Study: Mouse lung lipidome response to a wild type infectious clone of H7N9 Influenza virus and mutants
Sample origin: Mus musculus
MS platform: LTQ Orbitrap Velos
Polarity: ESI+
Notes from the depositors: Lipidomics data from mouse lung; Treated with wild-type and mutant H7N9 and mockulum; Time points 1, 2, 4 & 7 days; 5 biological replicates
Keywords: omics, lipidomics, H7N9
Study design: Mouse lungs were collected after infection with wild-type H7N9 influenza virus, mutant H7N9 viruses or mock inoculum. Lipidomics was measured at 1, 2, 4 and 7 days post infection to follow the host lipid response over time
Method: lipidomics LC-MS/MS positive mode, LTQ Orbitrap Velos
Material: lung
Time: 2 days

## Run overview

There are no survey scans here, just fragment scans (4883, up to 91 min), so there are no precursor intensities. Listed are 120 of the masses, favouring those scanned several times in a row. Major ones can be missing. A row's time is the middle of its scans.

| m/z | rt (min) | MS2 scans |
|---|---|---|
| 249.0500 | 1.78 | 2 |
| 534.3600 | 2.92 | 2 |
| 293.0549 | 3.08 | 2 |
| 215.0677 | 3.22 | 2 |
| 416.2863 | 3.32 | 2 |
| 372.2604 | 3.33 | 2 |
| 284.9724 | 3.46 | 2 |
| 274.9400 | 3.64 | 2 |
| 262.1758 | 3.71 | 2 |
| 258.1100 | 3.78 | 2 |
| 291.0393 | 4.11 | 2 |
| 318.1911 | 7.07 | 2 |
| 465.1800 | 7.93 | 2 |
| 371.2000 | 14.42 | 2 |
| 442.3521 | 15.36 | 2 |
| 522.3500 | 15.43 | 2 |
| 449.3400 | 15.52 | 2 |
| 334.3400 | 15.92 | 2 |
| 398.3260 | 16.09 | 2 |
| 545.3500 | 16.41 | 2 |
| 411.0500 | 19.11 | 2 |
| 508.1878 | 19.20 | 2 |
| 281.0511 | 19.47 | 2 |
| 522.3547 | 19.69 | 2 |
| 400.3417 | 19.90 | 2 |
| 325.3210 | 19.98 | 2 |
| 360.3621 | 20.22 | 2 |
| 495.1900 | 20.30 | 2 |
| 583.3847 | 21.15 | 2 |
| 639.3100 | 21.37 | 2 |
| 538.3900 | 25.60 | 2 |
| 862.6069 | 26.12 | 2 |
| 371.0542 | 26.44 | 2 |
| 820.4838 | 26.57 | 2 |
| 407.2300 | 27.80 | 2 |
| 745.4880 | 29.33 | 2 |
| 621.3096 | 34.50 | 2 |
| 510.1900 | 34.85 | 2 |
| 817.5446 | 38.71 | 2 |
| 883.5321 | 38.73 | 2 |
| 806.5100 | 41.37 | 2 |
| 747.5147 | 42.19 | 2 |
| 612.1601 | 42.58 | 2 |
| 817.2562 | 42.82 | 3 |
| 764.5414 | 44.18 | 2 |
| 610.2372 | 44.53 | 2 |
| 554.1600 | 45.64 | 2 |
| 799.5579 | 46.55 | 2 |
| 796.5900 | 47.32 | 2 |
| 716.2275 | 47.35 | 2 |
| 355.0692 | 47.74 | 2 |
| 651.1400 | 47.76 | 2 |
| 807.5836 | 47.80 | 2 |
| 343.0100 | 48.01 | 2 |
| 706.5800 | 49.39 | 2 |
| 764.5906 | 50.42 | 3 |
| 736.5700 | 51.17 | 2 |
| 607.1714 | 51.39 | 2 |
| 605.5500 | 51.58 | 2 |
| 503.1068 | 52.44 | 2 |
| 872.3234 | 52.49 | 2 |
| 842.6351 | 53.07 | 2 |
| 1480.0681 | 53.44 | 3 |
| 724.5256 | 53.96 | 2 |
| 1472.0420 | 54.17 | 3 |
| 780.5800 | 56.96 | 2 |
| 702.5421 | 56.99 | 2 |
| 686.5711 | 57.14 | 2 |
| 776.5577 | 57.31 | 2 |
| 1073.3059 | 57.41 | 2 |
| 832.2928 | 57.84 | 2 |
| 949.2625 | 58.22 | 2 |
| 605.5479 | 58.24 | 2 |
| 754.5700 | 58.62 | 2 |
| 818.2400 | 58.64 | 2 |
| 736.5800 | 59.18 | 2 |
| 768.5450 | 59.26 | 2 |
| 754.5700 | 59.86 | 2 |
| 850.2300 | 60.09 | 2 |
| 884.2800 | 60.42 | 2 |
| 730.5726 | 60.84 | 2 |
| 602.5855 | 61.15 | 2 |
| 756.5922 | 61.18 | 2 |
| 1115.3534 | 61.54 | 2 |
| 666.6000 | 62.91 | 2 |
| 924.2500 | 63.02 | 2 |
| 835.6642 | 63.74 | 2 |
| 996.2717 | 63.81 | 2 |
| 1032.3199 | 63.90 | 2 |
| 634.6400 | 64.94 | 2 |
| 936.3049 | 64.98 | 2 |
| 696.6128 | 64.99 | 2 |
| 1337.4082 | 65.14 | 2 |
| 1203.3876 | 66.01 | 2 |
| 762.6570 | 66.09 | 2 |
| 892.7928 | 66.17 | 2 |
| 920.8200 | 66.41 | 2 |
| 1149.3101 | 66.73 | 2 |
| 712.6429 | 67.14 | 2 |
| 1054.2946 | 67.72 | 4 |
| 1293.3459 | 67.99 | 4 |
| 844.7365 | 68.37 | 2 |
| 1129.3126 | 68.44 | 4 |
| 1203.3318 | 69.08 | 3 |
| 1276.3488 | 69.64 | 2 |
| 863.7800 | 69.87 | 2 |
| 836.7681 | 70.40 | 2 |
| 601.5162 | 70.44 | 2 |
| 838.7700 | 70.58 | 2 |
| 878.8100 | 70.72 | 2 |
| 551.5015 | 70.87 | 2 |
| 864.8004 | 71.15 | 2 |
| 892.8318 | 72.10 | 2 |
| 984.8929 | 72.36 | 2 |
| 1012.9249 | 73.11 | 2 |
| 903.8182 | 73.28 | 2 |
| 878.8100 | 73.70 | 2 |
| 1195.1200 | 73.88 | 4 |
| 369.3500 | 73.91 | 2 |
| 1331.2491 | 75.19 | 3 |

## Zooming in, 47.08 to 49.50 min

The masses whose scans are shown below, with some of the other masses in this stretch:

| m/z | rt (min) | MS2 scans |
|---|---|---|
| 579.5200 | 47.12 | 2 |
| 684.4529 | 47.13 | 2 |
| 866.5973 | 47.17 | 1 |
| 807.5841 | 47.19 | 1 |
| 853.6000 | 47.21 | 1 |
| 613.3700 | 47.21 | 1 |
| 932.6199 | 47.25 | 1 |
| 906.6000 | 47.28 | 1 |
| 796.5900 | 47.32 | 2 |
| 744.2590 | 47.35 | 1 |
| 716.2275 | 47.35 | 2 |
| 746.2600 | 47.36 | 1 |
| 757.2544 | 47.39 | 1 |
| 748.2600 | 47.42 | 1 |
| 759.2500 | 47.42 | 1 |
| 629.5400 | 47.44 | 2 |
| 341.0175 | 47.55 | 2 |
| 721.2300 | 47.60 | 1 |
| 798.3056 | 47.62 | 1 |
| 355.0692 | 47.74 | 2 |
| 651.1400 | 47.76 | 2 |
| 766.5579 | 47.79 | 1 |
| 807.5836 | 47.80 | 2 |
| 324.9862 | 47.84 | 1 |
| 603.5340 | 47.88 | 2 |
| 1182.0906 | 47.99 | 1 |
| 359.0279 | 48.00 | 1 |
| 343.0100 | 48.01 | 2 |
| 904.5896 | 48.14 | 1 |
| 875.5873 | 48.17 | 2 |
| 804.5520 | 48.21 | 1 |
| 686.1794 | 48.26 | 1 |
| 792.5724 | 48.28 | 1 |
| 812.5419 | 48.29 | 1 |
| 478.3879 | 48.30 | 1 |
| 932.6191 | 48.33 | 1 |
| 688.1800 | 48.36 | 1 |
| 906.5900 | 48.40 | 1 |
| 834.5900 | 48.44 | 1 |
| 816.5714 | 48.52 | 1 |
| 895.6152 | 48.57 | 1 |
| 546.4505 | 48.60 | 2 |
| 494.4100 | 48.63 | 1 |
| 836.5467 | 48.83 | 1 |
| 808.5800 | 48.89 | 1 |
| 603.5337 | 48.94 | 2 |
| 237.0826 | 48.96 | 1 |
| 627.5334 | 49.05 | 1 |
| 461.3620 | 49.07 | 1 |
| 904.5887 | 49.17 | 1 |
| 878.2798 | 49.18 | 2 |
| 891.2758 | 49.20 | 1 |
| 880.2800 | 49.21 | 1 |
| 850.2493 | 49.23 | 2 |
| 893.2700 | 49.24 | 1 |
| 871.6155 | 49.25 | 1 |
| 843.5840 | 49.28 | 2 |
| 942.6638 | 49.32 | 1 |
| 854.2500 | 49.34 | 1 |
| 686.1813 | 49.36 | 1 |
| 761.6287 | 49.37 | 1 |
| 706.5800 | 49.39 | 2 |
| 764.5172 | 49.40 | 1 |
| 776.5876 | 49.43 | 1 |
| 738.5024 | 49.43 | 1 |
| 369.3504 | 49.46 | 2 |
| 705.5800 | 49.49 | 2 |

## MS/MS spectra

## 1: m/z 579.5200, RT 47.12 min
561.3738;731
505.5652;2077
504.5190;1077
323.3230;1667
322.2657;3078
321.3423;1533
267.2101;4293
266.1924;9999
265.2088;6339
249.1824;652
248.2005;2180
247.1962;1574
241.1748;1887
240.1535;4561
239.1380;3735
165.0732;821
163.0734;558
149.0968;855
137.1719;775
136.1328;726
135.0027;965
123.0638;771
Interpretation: Fragments with one fitting formula: 149.0968 C10H13O+. Formula: undetermined. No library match.

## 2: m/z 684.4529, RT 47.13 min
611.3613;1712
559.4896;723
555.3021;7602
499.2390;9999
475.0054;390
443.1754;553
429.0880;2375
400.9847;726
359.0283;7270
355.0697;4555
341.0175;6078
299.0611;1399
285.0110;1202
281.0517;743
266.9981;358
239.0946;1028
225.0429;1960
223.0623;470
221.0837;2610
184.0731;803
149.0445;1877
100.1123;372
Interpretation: Likely siloxane background ion.

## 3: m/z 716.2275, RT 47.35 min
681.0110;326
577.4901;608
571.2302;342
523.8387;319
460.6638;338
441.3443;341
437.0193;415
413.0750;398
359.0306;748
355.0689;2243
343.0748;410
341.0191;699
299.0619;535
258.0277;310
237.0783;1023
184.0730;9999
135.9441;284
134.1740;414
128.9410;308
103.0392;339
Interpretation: Likely siloxane background ion. This scan alone may not settle the call.

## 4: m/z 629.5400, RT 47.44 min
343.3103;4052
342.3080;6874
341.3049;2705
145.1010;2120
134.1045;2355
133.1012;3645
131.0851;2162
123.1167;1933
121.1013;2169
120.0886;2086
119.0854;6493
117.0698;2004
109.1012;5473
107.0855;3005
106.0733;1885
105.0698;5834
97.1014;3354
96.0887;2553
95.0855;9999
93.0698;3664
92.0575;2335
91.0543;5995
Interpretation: Fragments with one fitting formula: 145.1010 C11H13+, 133.1012 C10H13+, 131.0851 C10H11+, 123.1167 C9H15+, 121.1013 C9H13+, 119.0854 C9H11+, 117.0698 C9H9+, 109.1012 C8H13+, 107.0855 C8H11+, 105.0698 C8H9+, 97.1014 C7H13+, 95.0855 C7H11+, 93.0698 C7H9+, 91.0543 C7H7+. Commonly read as 91.0543 (benzyl or tropylium), though other structures fit. Formula: undetermined. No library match.

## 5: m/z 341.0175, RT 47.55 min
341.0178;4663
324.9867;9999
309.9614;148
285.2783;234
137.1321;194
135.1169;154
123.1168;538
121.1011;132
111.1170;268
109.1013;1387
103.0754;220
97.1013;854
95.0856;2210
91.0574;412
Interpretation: Fragments with one fitting formula: 123.1168 C9H15+, 109.1013 C8H13+, 97.1013 C7H13+, 95.0856 C7H11+. Tentative formulas, best first: C10H15O9P2+, score 0.45. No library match.

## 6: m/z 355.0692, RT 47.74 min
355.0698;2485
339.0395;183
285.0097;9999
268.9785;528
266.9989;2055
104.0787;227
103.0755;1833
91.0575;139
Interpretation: Likely siloxane background ion.

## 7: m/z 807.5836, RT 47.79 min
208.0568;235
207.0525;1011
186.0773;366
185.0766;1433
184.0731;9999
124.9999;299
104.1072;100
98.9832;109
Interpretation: Probably PC 34:2;O2, C42H80NO10P, as [M+NH4]+.
Fragment ions: 207.0525 C6H12N2O4P+; 184.0731 C5H15NO4P+

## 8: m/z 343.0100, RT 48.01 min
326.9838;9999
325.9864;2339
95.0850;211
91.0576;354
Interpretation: Likely inorganic or metal-containing ion.

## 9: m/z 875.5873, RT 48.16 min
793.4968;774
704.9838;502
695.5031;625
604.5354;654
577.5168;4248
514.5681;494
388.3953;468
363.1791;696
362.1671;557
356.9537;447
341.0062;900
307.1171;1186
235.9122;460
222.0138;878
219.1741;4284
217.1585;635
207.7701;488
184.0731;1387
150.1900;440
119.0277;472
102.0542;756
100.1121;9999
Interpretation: Fragments with one fitting formula: 102.0542 C4H8NO2+, 100.1121 C6H14N+. Formula: undetermined. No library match.

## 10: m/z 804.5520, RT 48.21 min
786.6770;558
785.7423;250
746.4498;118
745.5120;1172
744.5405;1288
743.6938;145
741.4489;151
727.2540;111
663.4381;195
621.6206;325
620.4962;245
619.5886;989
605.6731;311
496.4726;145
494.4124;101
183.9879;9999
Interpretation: Ion formula probably C46H79NO8P+. This scan alone may not settle the call.

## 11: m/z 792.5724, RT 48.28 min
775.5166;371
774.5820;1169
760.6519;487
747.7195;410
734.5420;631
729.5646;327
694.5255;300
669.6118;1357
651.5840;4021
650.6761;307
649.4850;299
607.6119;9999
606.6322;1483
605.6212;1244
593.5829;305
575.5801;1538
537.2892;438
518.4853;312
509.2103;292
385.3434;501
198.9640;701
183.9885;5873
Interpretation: Ion formula probably C42H83NO10P+.

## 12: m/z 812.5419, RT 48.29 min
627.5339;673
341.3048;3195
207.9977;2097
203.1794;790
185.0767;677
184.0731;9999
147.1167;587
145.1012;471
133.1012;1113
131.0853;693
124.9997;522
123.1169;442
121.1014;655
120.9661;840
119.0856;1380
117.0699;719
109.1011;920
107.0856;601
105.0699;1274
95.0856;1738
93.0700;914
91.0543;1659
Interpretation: Likely formula C44H78NO10P ([M+H]+, ion C44H79NO10P+). Likely class: Glycerophospholipids.
Fragment ions: 627.5339 C41H71O4+ loss of C3H8NO6P; 341.3048 C21H41O3+; 203.1794 C15H23+; 184.0731 C5H15NO4P+; 147.1167 C11H15+; 145.1012 C11H13+; 133.1012 C10H13+; 131.0853 C10H11+; 124.9997 C2H6O4P+; 123.1169 C9H15+; 121.1014 C9H13+; 119.0856 C9H11+; 117.0699 C9H9+; 109.1011 C8H13+; 107.0856 C8H11+; 105.0699 C8H9+; 95.0856 C7H11+; 93.0700 C7H9+; 91.0543 C7H7+

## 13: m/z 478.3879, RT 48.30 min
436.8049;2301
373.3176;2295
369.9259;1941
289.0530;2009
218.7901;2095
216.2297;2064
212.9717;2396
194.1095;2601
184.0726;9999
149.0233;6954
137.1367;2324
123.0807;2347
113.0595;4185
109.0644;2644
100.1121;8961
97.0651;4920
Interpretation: Fragments with one fitting formula: 123.0807 C8H11O+, 100.1121 C6H14N+, 97.0651 C6H9O+. Formula: undetermined. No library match.

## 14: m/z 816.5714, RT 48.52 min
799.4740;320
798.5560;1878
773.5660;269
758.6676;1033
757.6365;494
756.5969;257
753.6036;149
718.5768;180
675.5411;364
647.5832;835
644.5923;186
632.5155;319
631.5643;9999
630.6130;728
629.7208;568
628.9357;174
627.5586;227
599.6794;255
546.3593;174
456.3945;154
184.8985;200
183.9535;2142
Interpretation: Level 3: PS 38:2 | C44H82NO10P | [M+H]+. Sum composition; the individual chains are not resolved.
Fragment ions: 647.5832 C38H79O7+ loss of C6H4NO3P; 631.5643 C41H75O4+ loss of C3H8NO6P

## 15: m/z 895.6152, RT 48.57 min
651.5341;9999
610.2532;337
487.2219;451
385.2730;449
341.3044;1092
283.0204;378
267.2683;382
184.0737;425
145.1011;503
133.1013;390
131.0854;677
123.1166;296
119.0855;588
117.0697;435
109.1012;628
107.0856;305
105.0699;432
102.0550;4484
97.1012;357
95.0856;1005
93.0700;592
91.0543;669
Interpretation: Tentatively the lipid PS 43:6 (C49H84NO10P, [M+NH4]+).
Fragment ions: 341.3044 C21H41O3+; 184.0737 C5H15NO4P+; 145.1011 C11H13+; 131.0854 C10H11+; 119.0855 C9H11+; 117.0697 C9H9+; 109.1012 C8H13+; 105.0699 C8H9+; 102.0550 C4H8NO2+; 95.0856 C7H11+; 93.0700 C7H9+; 91.0543 C7H7+

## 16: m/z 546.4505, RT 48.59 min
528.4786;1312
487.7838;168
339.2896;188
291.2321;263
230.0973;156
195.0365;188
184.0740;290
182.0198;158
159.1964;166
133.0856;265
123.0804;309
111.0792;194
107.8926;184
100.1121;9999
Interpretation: Ion formula probably C34H60NO4+.
Fragment ions: 100.1121 C6H14N+

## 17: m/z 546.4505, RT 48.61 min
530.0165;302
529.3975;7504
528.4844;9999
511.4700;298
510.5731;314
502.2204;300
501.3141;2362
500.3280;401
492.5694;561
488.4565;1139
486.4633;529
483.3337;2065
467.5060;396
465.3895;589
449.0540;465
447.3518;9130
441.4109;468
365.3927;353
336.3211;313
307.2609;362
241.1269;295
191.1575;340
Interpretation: Ion formula probably C34H60NO4+. Some main peaks are unassigned, so the spectrum may be mixed.

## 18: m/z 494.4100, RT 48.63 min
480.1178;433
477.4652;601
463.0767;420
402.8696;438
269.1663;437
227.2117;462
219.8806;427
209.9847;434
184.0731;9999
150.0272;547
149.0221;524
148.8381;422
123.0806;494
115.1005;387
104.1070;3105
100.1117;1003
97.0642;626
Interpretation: Fragments with one fitting formula: 104.1070 C5H14NO+, 100.1117 C6H14N+. Commonly read as 104.1070 (choline), though other structures fit. Formula: undetermined. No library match.

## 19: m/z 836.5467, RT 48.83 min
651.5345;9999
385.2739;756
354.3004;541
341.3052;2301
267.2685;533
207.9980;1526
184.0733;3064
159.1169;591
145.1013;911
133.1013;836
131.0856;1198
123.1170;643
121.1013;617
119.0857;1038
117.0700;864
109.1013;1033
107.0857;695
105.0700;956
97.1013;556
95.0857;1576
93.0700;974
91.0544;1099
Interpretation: Tentatively the lipid PS 40:6 (C46H78NO10P, [M+H]+).
Fragment ions: 385.2739 C25H37O3+; 354.3004 C21H40NO3+; 341.3052 C21H41O3+; 267.2685 C18H35O+; 184.0733 C5H15NO4P+; 159.1169 C12H15+; 145.1013 C11H13+; 133.1013 C10H13+; 131.0856 C10H11+; 123.1170 C9H15+; 121.1013 C9H13+; 119.0857 C9H11+; 117.0700 C9H9+; 109.1013 C8H13+; 107.0857 C8H11+; 105.0700 C8H9+; 97.1013 C7H13+; 95.0857 C7H11+; 93.0700 C7H9+; 91.0544 C7H7+

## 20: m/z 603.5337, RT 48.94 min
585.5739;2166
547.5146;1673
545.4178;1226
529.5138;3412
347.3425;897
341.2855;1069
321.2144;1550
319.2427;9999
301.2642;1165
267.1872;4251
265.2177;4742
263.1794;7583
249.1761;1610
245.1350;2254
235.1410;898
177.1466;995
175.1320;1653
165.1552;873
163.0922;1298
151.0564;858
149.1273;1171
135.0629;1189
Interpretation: Ion formula probably C39H71O4+.

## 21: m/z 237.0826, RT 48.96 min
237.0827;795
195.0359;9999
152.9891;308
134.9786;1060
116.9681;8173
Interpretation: Likely inorganic or metal-containing ion.

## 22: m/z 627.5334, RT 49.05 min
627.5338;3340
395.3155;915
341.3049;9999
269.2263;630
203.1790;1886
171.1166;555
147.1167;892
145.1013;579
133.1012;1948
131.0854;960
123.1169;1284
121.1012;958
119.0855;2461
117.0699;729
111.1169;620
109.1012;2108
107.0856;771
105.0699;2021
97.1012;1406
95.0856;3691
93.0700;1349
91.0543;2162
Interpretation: Ion formula probably C41H71O4+.
Fragment ions: 627.5338 precursor; 395.3155 C24H43O4+; 341.3049 C21H41O3+; 269.2263 C20H29+; 203.1790 C15H23+; 171.1166 C13H15+; 147.1167 C11H15+; 145.1013 C11H13+; 133.1012 C10H13+; 131.0854 C10H11+; 123.1169 C9H15+; 121.1012 C9H13+; 119.0855 C9H11+; 117.0699 C9H9+; 111.1169 C8H15+; 109.1012 C8H13+; 107.0856 C8H11+; 105.0699 C8H9+; 97.1012 C7H13+; 95.0856 C7H11+; 93.0700 C7H9+; 91.0543 C7H7+

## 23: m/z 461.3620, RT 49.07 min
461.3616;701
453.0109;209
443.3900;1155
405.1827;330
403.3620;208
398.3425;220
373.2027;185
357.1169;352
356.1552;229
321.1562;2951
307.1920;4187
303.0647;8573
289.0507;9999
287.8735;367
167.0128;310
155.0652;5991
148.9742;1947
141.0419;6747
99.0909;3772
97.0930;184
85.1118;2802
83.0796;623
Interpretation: Ion formula probably C29H49O4+. This scan alone may not settle the call. Some main peaks are unassigned, so the spectrum may be mixed.

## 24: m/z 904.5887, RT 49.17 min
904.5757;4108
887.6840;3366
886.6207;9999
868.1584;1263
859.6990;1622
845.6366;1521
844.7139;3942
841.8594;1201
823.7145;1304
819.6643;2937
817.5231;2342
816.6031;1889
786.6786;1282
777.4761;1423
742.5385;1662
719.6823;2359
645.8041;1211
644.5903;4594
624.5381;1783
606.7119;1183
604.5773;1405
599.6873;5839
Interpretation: Ion formula probably C47H87NO13P+. Some main peaks are unassigned, so the spectrum may be mixed.

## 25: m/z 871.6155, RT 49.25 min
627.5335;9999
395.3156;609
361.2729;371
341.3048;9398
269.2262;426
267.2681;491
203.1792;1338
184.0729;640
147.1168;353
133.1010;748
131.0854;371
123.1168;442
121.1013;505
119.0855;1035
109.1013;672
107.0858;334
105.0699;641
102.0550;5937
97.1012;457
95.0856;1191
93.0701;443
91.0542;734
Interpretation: Fragments with one fitting formula: 133.1010 C10H13+, 121.1013 C9H13+, 119.0855 C9H11+, 109.1013 C8H13+, 105.0699 C8H9+, 102.0550 C4H8NO2+, 95.0856 C7H11+, 91.0542 C7H7+. Formula: undetermined. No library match.

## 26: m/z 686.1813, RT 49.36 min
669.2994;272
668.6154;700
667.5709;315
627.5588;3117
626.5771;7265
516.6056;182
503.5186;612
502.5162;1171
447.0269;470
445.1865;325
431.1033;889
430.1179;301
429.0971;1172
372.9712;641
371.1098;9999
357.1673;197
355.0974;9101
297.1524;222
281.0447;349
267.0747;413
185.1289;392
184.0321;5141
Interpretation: Likely siloxane background ion. This scan alone may not settle the call.

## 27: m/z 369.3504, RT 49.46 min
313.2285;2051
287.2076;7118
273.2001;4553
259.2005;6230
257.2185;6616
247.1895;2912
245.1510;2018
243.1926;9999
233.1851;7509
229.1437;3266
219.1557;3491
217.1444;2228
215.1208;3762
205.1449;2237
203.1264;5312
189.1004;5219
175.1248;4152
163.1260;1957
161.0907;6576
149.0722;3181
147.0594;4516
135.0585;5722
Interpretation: Composition C27H45+; not identified further. This scan alone may not settle the call. Some main peaks are unassigned, so the spectrum may be mixed.

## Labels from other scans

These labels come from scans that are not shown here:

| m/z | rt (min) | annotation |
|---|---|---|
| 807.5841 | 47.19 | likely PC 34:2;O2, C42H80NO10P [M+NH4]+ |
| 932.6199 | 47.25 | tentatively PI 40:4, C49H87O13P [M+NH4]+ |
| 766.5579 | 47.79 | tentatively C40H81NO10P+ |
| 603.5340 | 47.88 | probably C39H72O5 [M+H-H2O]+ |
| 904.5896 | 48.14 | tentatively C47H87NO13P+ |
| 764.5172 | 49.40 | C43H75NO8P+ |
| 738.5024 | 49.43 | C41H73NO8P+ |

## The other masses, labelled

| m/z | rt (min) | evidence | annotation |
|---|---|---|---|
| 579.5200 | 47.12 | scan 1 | no label |
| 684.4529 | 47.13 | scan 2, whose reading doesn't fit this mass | no label |
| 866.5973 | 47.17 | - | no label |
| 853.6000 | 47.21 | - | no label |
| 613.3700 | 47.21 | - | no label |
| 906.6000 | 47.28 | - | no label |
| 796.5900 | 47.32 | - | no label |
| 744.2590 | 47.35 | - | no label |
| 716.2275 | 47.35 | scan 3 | probably a siloxane background ion |
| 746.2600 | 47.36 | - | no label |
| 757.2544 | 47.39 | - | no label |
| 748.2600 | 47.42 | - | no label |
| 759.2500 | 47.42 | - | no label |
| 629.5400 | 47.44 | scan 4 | no label |
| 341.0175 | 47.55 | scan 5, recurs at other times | no label (perhaps background, or a peak's tail) |
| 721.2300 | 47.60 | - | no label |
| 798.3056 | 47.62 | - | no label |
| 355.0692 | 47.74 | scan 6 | probably a siloxane background ion |
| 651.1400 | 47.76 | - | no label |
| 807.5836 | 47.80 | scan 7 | likely PC 34:2;O2, C42H80NO10P [M+NH4]+ |
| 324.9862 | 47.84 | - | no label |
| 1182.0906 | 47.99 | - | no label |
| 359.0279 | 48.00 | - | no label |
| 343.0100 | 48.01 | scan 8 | probably an inorganic or metal-containing ion |
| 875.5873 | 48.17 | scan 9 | no label |
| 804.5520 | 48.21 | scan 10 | tentatively C46H79NO8P+ |
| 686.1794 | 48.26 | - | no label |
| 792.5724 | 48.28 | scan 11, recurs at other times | tentatively C42H83NO10P+ (perhaps background, or a peak's tail) |
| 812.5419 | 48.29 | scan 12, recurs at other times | probably C44H78NO10P [M+H]+ (perhaps background, or a peak's tail) |
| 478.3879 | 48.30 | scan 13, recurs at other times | no label (perhaps background, or a peak's tail) |
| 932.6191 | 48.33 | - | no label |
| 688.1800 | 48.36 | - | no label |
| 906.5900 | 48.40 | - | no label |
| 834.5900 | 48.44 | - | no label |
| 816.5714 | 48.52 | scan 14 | PS 38:2, C44H82NO10P [M+H]+ |
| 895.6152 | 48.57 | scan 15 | tentatively PS 43:6, C49H84NO10P [M+NH4]+ |
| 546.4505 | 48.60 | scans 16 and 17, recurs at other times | tentatively C34H60NO4+ (perhaps background, or a peak's tail) |
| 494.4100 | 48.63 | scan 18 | no label |
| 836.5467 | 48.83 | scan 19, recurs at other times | tentatively PS 40:6, C46H78NO10P [M+H]+ (perhaps background, or a peak's tail) |
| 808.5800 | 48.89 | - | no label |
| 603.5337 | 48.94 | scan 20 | tentatively C39H71O4+ |
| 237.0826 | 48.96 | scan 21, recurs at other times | probably an inorganic or metal-containing ion (perhaps background, or a peak's tail) |
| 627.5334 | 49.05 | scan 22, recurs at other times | tentatively C41H71O4+ (perhaps background, or a peak's tail) |
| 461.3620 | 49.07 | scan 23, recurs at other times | tentatively C29H49O4+ (the spectrum may be mixed) (perhaps background, or a peak's tail) |
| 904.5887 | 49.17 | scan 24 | tentatively C47H87NO13P+ (the spectrum may be mixed) |
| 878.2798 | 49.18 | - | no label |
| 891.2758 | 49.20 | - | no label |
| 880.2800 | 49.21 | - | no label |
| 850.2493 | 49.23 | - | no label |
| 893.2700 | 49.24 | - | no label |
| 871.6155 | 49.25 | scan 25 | no label |
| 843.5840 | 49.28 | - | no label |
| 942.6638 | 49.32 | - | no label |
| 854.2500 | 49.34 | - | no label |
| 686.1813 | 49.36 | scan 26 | probably a siloxane background ion |
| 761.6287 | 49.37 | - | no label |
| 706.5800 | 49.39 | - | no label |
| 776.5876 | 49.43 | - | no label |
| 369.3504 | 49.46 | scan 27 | probably C27H45+ (the spectrum may be mixed) |
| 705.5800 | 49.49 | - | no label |